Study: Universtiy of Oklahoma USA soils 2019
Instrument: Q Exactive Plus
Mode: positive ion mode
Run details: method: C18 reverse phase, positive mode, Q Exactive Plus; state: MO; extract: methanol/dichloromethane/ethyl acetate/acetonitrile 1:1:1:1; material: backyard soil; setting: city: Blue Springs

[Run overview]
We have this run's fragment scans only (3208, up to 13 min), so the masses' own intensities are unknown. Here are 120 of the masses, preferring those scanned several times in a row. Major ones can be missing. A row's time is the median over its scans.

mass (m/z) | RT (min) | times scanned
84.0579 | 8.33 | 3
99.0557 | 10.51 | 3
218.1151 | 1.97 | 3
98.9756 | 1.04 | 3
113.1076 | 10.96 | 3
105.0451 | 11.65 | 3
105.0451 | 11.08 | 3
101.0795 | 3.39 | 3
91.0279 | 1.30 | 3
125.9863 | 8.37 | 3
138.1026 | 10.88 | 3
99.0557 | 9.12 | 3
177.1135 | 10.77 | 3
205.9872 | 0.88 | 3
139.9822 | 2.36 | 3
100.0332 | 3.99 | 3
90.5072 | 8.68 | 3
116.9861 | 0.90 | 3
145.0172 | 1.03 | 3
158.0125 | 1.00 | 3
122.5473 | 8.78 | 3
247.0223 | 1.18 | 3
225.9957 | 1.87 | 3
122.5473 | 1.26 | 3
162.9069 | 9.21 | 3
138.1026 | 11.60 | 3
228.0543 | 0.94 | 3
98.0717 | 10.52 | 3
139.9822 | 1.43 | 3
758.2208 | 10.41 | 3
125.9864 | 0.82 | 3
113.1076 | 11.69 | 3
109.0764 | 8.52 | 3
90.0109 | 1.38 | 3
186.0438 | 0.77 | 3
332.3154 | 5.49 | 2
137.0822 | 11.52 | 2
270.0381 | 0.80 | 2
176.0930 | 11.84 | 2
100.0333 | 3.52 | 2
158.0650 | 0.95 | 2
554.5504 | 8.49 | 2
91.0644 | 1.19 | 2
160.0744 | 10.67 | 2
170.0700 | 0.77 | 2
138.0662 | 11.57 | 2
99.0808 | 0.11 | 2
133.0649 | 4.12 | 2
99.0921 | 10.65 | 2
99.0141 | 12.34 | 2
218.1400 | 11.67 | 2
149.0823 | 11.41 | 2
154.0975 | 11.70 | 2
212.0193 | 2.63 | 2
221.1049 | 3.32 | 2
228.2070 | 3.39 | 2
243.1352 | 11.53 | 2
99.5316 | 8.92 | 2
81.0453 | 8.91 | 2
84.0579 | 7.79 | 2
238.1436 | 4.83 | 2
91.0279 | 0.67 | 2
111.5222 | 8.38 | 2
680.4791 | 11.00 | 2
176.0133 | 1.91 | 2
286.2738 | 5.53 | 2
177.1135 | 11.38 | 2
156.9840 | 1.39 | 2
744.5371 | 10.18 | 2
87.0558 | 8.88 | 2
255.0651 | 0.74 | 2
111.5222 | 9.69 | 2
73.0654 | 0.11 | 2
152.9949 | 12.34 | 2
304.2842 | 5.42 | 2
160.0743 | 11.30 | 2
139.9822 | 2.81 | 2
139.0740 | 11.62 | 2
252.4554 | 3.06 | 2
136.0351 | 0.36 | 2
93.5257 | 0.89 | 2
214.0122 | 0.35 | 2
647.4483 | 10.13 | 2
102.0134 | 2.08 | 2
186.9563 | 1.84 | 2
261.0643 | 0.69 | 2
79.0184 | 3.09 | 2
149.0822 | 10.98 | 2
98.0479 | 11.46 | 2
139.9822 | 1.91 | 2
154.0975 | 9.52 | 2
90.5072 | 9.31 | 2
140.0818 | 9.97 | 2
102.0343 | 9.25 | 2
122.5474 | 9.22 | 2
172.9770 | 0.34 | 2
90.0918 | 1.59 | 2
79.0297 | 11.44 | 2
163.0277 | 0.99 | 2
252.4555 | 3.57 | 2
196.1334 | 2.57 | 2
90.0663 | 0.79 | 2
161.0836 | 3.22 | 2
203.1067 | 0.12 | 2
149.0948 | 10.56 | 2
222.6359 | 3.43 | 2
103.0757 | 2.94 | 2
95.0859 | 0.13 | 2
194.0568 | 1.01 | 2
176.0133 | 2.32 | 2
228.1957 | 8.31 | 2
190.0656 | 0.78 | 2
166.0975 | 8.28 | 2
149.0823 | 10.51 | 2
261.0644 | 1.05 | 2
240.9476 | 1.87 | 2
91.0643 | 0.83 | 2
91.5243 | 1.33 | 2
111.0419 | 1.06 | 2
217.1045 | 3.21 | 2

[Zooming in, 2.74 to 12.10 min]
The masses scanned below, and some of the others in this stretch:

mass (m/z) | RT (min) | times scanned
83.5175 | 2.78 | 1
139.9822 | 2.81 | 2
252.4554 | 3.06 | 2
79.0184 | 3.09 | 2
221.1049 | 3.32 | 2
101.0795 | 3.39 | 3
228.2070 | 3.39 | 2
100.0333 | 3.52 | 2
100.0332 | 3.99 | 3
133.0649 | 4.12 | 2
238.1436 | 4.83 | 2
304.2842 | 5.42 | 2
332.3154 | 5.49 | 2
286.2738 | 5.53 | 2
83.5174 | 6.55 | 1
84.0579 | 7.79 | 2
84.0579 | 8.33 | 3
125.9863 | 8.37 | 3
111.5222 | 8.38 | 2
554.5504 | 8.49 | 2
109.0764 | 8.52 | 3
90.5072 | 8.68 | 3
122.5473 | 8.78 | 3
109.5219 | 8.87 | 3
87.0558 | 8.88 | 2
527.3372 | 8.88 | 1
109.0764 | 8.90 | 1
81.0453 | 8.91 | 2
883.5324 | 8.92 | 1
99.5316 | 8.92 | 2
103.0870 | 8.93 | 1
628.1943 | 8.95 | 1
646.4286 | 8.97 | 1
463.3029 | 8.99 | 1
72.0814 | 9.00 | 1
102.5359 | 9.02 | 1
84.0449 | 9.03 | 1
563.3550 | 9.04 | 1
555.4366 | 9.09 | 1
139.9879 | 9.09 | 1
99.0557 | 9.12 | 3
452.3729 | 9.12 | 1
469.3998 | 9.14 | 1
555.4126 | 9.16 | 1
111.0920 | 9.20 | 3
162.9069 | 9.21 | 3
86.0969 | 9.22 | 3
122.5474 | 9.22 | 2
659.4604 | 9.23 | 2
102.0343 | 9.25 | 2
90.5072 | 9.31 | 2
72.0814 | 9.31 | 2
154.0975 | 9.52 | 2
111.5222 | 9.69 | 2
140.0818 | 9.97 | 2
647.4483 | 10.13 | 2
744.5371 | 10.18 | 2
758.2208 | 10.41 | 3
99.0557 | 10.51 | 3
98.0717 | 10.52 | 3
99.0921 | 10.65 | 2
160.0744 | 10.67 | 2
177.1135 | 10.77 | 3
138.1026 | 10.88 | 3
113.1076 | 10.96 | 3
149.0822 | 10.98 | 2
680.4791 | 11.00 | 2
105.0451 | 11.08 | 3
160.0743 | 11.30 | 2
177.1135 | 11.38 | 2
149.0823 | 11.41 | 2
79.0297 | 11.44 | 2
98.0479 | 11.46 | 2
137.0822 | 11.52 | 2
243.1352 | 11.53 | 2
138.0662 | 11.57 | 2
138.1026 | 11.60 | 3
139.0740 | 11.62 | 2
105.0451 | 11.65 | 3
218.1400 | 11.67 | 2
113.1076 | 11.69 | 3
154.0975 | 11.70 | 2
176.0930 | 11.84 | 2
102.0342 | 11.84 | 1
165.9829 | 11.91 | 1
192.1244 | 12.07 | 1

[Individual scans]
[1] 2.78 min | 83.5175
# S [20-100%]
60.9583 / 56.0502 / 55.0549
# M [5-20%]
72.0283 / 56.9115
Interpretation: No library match. No formula scored well.

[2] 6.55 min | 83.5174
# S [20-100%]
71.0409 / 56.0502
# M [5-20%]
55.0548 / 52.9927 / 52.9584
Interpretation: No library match. No formula scored well.

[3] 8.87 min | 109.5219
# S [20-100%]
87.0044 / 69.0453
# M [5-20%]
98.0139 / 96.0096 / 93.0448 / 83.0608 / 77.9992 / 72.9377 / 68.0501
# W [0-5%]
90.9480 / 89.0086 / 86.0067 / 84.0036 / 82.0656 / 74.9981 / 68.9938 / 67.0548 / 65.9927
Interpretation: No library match. No formula scored well.

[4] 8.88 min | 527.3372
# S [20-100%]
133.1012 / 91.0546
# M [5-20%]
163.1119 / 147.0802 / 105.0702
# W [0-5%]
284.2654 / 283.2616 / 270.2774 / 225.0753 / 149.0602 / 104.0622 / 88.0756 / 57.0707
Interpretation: Ion formula probably C32H47O6+. (p = 0.78).
Peak formulas, by exact mass:
  163.1119 C11H15O+
  147.0802 C10H11O+
  133.1012 C10H13+
  105.0702 C8H9+
  91.0546 C7H7+

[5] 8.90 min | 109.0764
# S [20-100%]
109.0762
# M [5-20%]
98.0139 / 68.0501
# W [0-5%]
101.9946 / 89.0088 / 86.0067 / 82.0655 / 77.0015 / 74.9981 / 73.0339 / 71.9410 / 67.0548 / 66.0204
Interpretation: Ion formula C6H9N2+; adduct and structure open. This scan alone may not settle the call.

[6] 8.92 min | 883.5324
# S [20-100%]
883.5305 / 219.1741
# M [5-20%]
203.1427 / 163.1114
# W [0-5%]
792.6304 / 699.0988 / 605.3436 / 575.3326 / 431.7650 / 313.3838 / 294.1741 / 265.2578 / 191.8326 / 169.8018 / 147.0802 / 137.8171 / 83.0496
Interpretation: Ion formula probably C52H76NaO10+. Another ion of the same compound would help confirm this. (p = 0.72).
Peak formulas, by exact mass:
  883.5305 precursor
  219.1741 C15H23O+
  203.1427 C14H19O+
  163.1114 C11H15O+

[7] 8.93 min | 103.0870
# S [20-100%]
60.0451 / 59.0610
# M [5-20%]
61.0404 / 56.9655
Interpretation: C4H11N2O+; most likely C4H10N2O as [M+H]+. No structure assigned. (p = 0.90).
Possible structures for C4H10N2O [M+H]+ (probability):
  0.09 2,5-dimethyl-1,3,4-oxadiazolidine, CC1NNC(C)O1
  0.03 3,5-dimethyl-1,2,4-oxadiazolidine, CC1NOC(C)N1
  0.88 something else
Peak formulas, by exact mass:
  60.0451 C2H6NO+ (loss of C2H5N)
  59.0610 C2H7N2+ (loss of C2H4O)

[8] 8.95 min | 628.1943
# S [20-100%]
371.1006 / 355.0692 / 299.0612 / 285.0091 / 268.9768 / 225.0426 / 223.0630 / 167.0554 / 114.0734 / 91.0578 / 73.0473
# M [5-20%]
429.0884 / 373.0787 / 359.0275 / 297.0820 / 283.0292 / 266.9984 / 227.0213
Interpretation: Reads as siloxane background ion. (p = 0.95)

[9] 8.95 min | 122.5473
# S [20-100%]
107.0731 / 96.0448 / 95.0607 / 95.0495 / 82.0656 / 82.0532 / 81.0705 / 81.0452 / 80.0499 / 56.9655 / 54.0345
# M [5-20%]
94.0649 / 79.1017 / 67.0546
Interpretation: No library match. No formula scored well.

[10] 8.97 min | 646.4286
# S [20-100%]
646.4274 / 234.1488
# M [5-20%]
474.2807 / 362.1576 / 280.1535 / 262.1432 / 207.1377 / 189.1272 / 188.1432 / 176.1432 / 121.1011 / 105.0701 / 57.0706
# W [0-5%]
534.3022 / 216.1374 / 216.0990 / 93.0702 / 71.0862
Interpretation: Ion formula probably C35H61NNaO8+. This scan alone may not settle the call. (p = 0.72).
Peak formulas, by exact mass:
  646.4274 precursor
  534.3022 C27H45NNaO8+
  474.2807 C25H41NNaO6+
  362.1576 C17H25NNaO6+
  234.1488 C14H20NO2+
  216.0990 C11H15NNaO2+
  207.1377 C13H19O2+
  189.1272 C13H17O+
  188.1432 C13H18N+
  176.1432 C12H18N+
  121.1011 C9H13+
  105.0701 C8H9+
  93.0702 C7H9+
  71.0862 C5H11+
  57.0706 C4H9+

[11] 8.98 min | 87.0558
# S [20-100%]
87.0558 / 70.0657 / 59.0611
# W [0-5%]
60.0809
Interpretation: Ion formula C3H7N2O+; adduct and structure open. This scan alone may not settle the call.

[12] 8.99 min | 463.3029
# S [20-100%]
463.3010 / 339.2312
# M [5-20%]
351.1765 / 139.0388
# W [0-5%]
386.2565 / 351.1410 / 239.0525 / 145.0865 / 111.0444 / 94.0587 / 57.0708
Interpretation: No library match. Ranked ion formulas (unconfirmed): C25H44NaO6+, score 0.13.

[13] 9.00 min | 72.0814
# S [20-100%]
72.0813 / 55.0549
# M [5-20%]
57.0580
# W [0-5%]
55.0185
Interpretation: C4H10N+; most likely C4H9N as [M+H]+. No structure assigned. (p = 0.86).
Peak formulas, by exact mass:
  72.0813 precursor
  55.0549 C4H7+ (loss of NH3)

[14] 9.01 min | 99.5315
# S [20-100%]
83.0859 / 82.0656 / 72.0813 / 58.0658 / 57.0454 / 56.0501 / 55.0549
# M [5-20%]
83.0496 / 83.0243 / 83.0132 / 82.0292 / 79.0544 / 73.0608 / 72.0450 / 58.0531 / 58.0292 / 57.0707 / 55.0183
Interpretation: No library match. No formula scored well.

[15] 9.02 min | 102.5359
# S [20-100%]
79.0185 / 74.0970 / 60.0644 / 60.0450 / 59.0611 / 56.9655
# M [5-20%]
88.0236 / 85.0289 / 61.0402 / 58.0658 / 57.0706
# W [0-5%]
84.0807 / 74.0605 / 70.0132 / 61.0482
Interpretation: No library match. No formula scored well.

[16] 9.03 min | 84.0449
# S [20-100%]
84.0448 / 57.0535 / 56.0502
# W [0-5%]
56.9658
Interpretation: C4H6NO+; most likely C4H5NO as [M+H]+. No structure assigned. This scan alone may not settle the call. (p = 0.71).
Peak formulas, by exact mass:
  84.0448 precursor
  56.0502 C3H6N+ (loss of CO)

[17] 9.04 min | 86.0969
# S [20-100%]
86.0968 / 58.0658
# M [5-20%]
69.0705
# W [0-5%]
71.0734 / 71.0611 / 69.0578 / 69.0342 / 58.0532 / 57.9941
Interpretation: C5H12N+; most likely C5H11N as [M+H]+. No structure assigned. (p = 0.86).
Possible structures for C5H11N [M+H]+ (probability):
  0.20 Piperidine, C1CCNCC1
  0.10 3-methylbutan-1-imine, CC(C)CC=N
  0.04 2-methylbutan-1-imine, CCC(C)C=N
  0.66 something else
Peak formulas, by exact mass:
  86.0968 precursor
  69.0705 C5H9+ (loss of NH3)
  58.0658 C3H8N+ (loss of C2H4)

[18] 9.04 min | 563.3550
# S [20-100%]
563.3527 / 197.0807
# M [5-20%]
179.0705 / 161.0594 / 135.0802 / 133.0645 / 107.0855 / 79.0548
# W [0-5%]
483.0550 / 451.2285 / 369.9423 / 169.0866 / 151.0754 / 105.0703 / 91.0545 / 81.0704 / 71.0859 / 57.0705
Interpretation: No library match. Ranked ion formulas (unconfirmed): C30H52NaO8+, score 0.14; C27H51N2O10+, score 0.13. Low-mass fragments fit 107.0855 C8H11+, 105.0703 C8H9+, 91.0545 C7H7+, 79.0548 C6H7+, 71.0859 C5H11+, 57.0705 C4H9+.

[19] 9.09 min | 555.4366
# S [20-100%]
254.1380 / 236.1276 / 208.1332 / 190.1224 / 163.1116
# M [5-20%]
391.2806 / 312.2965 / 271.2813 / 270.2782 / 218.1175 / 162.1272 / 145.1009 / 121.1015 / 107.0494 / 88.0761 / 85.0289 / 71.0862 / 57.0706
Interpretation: Ion formula probably C31H59N2O6+. (p = 0.57).
Peak formulas, by exact mass:
  391.2806 C19H39N2O6+
  270.2782 C17H36NO+
  254.1380 C13H20NO4+
  236.1276 C13H18NO3+
  218.1175 C13H16NO2+
  208.1332 C12H18NO2+
  190.1224 C12H16NO+
  163.1116 C11H15O+
  162.1272 C11H16N+
  145.1009 C11H13+
  121.1015 C9H13+
  107.0494 C7H7O+
  88.0761 C4H10NO+
  85.0289 C4H5O2+
  71.0862 C5H11+
  57.0706 C4H9+

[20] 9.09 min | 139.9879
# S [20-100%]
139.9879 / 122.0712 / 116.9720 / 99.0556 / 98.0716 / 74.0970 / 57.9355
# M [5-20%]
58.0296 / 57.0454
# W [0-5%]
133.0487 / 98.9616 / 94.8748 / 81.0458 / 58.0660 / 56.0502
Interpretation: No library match. No formula scored well.

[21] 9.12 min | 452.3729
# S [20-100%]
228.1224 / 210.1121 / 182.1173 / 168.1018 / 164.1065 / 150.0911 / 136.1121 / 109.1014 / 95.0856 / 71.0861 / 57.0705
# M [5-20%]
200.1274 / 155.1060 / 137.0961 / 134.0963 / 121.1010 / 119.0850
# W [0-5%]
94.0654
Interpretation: Ion formula probably C27H50NO4+. (p = 0.76).
Peak formulas, by exact mass:
  228.1224 C11H18NO4+
  210.1121 C11H16NO3+
  200.1274 C10H18NO3+
  182.1173 C10H16NO2+
  168.1018 C9H14NO2+
  164.1065 C10H14NO+
  155.1060 C9H15O2+
  150.0911 C9H12NO+
  137.0961 C9H13O+
  136.1121 C9H14N+
  134.0963 C9H12N+
  121.1010 C9H13+
  119.0850 C9H11+
  109.1014 C8H13+
  95.0856 C7H11+
  94.0654 C6H8N+
  71.0861 C5H11+
  57.0705 C4H9+

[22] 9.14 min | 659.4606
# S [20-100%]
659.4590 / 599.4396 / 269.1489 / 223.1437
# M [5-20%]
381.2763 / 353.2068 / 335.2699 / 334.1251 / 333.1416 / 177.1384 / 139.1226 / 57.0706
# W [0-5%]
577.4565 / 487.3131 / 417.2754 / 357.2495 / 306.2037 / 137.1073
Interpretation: Ion formula probably C36H64N2NaO7+. (p = 0.59).
Peak formulas, by exact mass:
  659.4590 precursor
  599.4396 C34H60N2NaO5+ (loss of C2H4O2)
  487.3131 C26H44N2NaO5+
  333.1416 C15H22N2NaO5+
  306.2037 C16H29NNaO3+
  223.1437 C12H19N2O2+
  177.1384 C11H17N2+
  139.1226 C8H15N2+
  137.1073 C8H13N2+
  57.0706 C4H9+

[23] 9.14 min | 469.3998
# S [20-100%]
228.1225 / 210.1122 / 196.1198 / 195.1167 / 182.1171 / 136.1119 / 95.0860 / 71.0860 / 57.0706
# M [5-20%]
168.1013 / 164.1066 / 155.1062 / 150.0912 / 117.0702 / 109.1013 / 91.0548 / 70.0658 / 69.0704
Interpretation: Ion formula probably C27H53N2O4+. (p = 0.56).
Peak formulas, by exact mass:
  228.1225 C11H18NO4+
  210.1122 C11H16NO3+
  196.1198 C10H16N2O2+•
  195.1167 C15H15+
  182.1171 C10H16NO2+
  168.1013 C9H14NO2+
  164.1066 C10H14NO+
  155.1062 C9H15O2+
  150.0912 C9H12NO+
  136.1119 C9H14N+
  117.0702 C9H9+
  109.1013 C8H13+
  95.0860 C7H11+
  91.0548 C7H7+
  71.0860 C5H11+
  70.0658 C4H8N+
  69.0704 C5H9+
  57.0706 C4H9+

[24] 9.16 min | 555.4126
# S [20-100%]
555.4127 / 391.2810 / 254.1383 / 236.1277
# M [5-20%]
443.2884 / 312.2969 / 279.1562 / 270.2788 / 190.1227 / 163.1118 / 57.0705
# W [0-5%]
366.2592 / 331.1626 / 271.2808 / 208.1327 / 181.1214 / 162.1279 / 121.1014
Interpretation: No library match. No formula scored well. Low-mass fragments fit 162.1279 C11H16N+, 121.1014 C9H13+, 57.0705 C4H9+.

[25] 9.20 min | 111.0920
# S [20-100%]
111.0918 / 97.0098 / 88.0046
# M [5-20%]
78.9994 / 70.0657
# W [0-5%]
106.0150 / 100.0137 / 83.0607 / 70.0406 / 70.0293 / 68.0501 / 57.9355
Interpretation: Ion formula probably C6H11N2+. This spectrum alone may not be enough to confirm it. Much of the strong signal is not assigned to this ion.

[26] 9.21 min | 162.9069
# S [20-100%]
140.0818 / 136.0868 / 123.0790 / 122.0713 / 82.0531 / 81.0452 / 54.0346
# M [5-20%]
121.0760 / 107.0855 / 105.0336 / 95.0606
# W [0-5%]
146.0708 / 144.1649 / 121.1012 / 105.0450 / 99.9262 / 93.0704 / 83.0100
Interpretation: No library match. No formula scored well.

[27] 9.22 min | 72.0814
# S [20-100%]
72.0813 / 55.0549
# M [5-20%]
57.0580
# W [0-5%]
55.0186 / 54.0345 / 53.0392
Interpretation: C4H10N+; most likely C4H9N as [M+H]+. No structure assigned. (p = 0.91).
Possible structures for C4H9N [M+H]+ (probability):
  0.19 Pyrrolidine, C1CCNC1
  0.04 butan-2-imine, CCC(C)=N
  0.77 something else
Peak formulas, by exact mass:
  72.0813 precursor
  55.0549 C4H7+ (loss of NH3)

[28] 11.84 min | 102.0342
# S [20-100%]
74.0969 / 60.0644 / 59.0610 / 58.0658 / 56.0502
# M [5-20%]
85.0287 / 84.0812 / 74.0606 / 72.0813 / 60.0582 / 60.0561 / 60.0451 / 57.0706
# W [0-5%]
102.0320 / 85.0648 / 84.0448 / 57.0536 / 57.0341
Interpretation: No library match. No formula scored well.

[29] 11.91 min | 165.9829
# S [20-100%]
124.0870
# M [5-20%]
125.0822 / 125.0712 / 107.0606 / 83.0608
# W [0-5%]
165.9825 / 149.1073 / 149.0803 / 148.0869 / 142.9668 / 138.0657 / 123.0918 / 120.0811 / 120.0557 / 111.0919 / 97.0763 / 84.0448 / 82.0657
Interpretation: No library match. No formula scored well.

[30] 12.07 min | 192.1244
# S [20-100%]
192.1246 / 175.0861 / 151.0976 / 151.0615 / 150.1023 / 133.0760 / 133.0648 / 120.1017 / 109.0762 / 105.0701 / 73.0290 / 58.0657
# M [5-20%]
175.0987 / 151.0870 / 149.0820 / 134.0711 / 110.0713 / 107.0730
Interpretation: C9H14N5+; most likely C9H13N5 as [M+H]+. No structure assigned. (p = 0.72).
Peak formulas, by exact mass:
  192.1246 precursor
  175.0987 C9H11N4+ (loss of NH3)
  151.0976 C7H11N4+ (loss of C2H3N)
  150.1023 C8H12N3+ (loss of CH2N2)
  149.0820 C7H9N4+ (loss of C2H5N)
  133.0760 C8H9N2+ (loss of CH5N3)
  133.0648 C7H7N3+•
  110.0713 C5H8N3+ (loss of C4H6N2)
  109.0762 C6H9N2+ (loss of C3H5N3)
  58.0657 C3H8N+

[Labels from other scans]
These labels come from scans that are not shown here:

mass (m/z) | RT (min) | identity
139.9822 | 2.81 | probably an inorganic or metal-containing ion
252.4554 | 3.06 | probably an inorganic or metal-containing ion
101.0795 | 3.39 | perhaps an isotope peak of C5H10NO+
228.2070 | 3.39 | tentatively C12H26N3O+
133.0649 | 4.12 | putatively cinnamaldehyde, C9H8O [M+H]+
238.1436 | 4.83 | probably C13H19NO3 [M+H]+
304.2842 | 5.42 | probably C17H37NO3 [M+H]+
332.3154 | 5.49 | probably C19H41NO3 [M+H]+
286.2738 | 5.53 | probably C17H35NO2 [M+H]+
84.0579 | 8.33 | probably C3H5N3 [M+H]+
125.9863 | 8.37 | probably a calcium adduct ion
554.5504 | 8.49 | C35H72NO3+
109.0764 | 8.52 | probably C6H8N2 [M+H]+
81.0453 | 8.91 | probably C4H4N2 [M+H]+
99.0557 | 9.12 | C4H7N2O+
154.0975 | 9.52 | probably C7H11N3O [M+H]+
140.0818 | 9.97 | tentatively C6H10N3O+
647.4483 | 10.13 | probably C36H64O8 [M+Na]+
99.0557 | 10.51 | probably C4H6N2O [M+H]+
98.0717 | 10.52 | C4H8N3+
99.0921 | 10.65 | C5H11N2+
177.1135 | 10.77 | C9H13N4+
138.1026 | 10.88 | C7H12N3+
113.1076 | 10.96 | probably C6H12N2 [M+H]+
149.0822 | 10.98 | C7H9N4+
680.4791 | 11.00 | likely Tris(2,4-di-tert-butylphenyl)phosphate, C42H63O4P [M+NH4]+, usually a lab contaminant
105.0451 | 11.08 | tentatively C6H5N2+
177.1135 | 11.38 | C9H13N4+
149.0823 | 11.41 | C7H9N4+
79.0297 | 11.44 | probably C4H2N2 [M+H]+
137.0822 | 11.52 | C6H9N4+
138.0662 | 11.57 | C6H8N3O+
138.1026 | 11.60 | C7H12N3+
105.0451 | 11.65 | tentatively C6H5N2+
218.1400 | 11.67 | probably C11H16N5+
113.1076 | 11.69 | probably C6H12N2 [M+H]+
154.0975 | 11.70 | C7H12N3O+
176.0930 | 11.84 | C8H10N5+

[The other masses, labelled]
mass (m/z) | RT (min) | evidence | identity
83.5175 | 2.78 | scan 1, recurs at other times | unknown (perhaps background, or a peak's tail)
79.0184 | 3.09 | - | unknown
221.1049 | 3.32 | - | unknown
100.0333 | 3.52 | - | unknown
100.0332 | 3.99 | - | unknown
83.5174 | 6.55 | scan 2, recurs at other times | unknown (perhaps background, or a peak's tail)
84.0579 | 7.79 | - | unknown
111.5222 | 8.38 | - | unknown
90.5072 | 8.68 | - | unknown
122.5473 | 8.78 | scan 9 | unknown
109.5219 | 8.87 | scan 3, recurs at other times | unknown (perhaps background, or a peak's tail)
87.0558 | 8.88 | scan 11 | probably C3H7N2O+
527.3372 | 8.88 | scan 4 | tentatively C32H47O6+
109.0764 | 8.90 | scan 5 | probably C6H9N2+
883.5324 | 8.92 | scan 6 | tentatively C52H76NaO10+
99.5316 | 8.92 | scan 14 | unknown
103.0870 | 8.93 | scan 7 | probably C4H10N2O [M+H]+
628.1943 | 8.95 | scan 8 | probably a siloxane background ion
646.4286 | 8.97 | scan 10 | tentatively C35H61NNaO8+
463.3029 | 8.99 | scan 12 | unknown
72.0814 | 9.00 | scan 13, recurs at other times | probably C4H9N [M+H]+ (perhaps background, or a peak's tail)
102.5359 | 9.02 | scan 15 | unknown
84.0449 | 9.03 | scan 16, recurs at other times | probably C4H5NO [M+H]+ (perhaps background, or a peak's tail)
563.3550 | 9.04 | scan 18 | unknown
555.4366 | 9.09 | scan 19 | tentatively C31H59N2O6+
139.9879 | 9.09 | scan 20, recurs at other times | unknown (perhaps background, or a peak's tail)
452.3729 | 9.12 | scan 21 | tentatively C27H50NO4+
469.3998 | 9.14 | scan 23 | tentatively C27H53N2O4+
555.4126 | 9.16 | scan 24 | unknown
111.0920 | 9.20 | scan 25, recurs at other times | tentatively C6H11N2+ (the spectrum may be mixed) (perhaps background, or a peak's tail)
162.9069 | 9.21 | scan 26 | unknown
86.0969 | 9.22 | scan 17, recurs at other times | probably C5H11N [M+H]+ (perhaps background, or a peak's tail)
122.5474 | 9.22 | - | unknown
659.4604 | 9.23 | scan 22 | tentatively C36H64N2NaO7+
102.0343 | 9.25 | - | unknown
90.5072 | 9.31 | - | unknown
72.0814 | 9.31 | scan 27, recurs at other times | probably C4H9N [M+H]+ (perhaps background, or a peak's tail)
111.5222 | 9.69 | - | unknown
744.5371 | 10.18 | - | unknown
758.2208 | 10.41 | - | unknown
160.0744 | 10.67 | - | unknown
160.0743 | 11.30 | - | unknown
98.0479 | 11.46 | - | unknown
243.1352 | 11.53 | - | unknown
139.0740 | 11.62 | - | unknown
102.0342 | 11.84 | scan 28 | unknown
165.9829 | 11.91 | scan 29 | unknown
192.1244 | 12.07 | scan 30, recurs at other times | probably C9H13N5 [M+H]+ (perhaps background, or a peak's tail)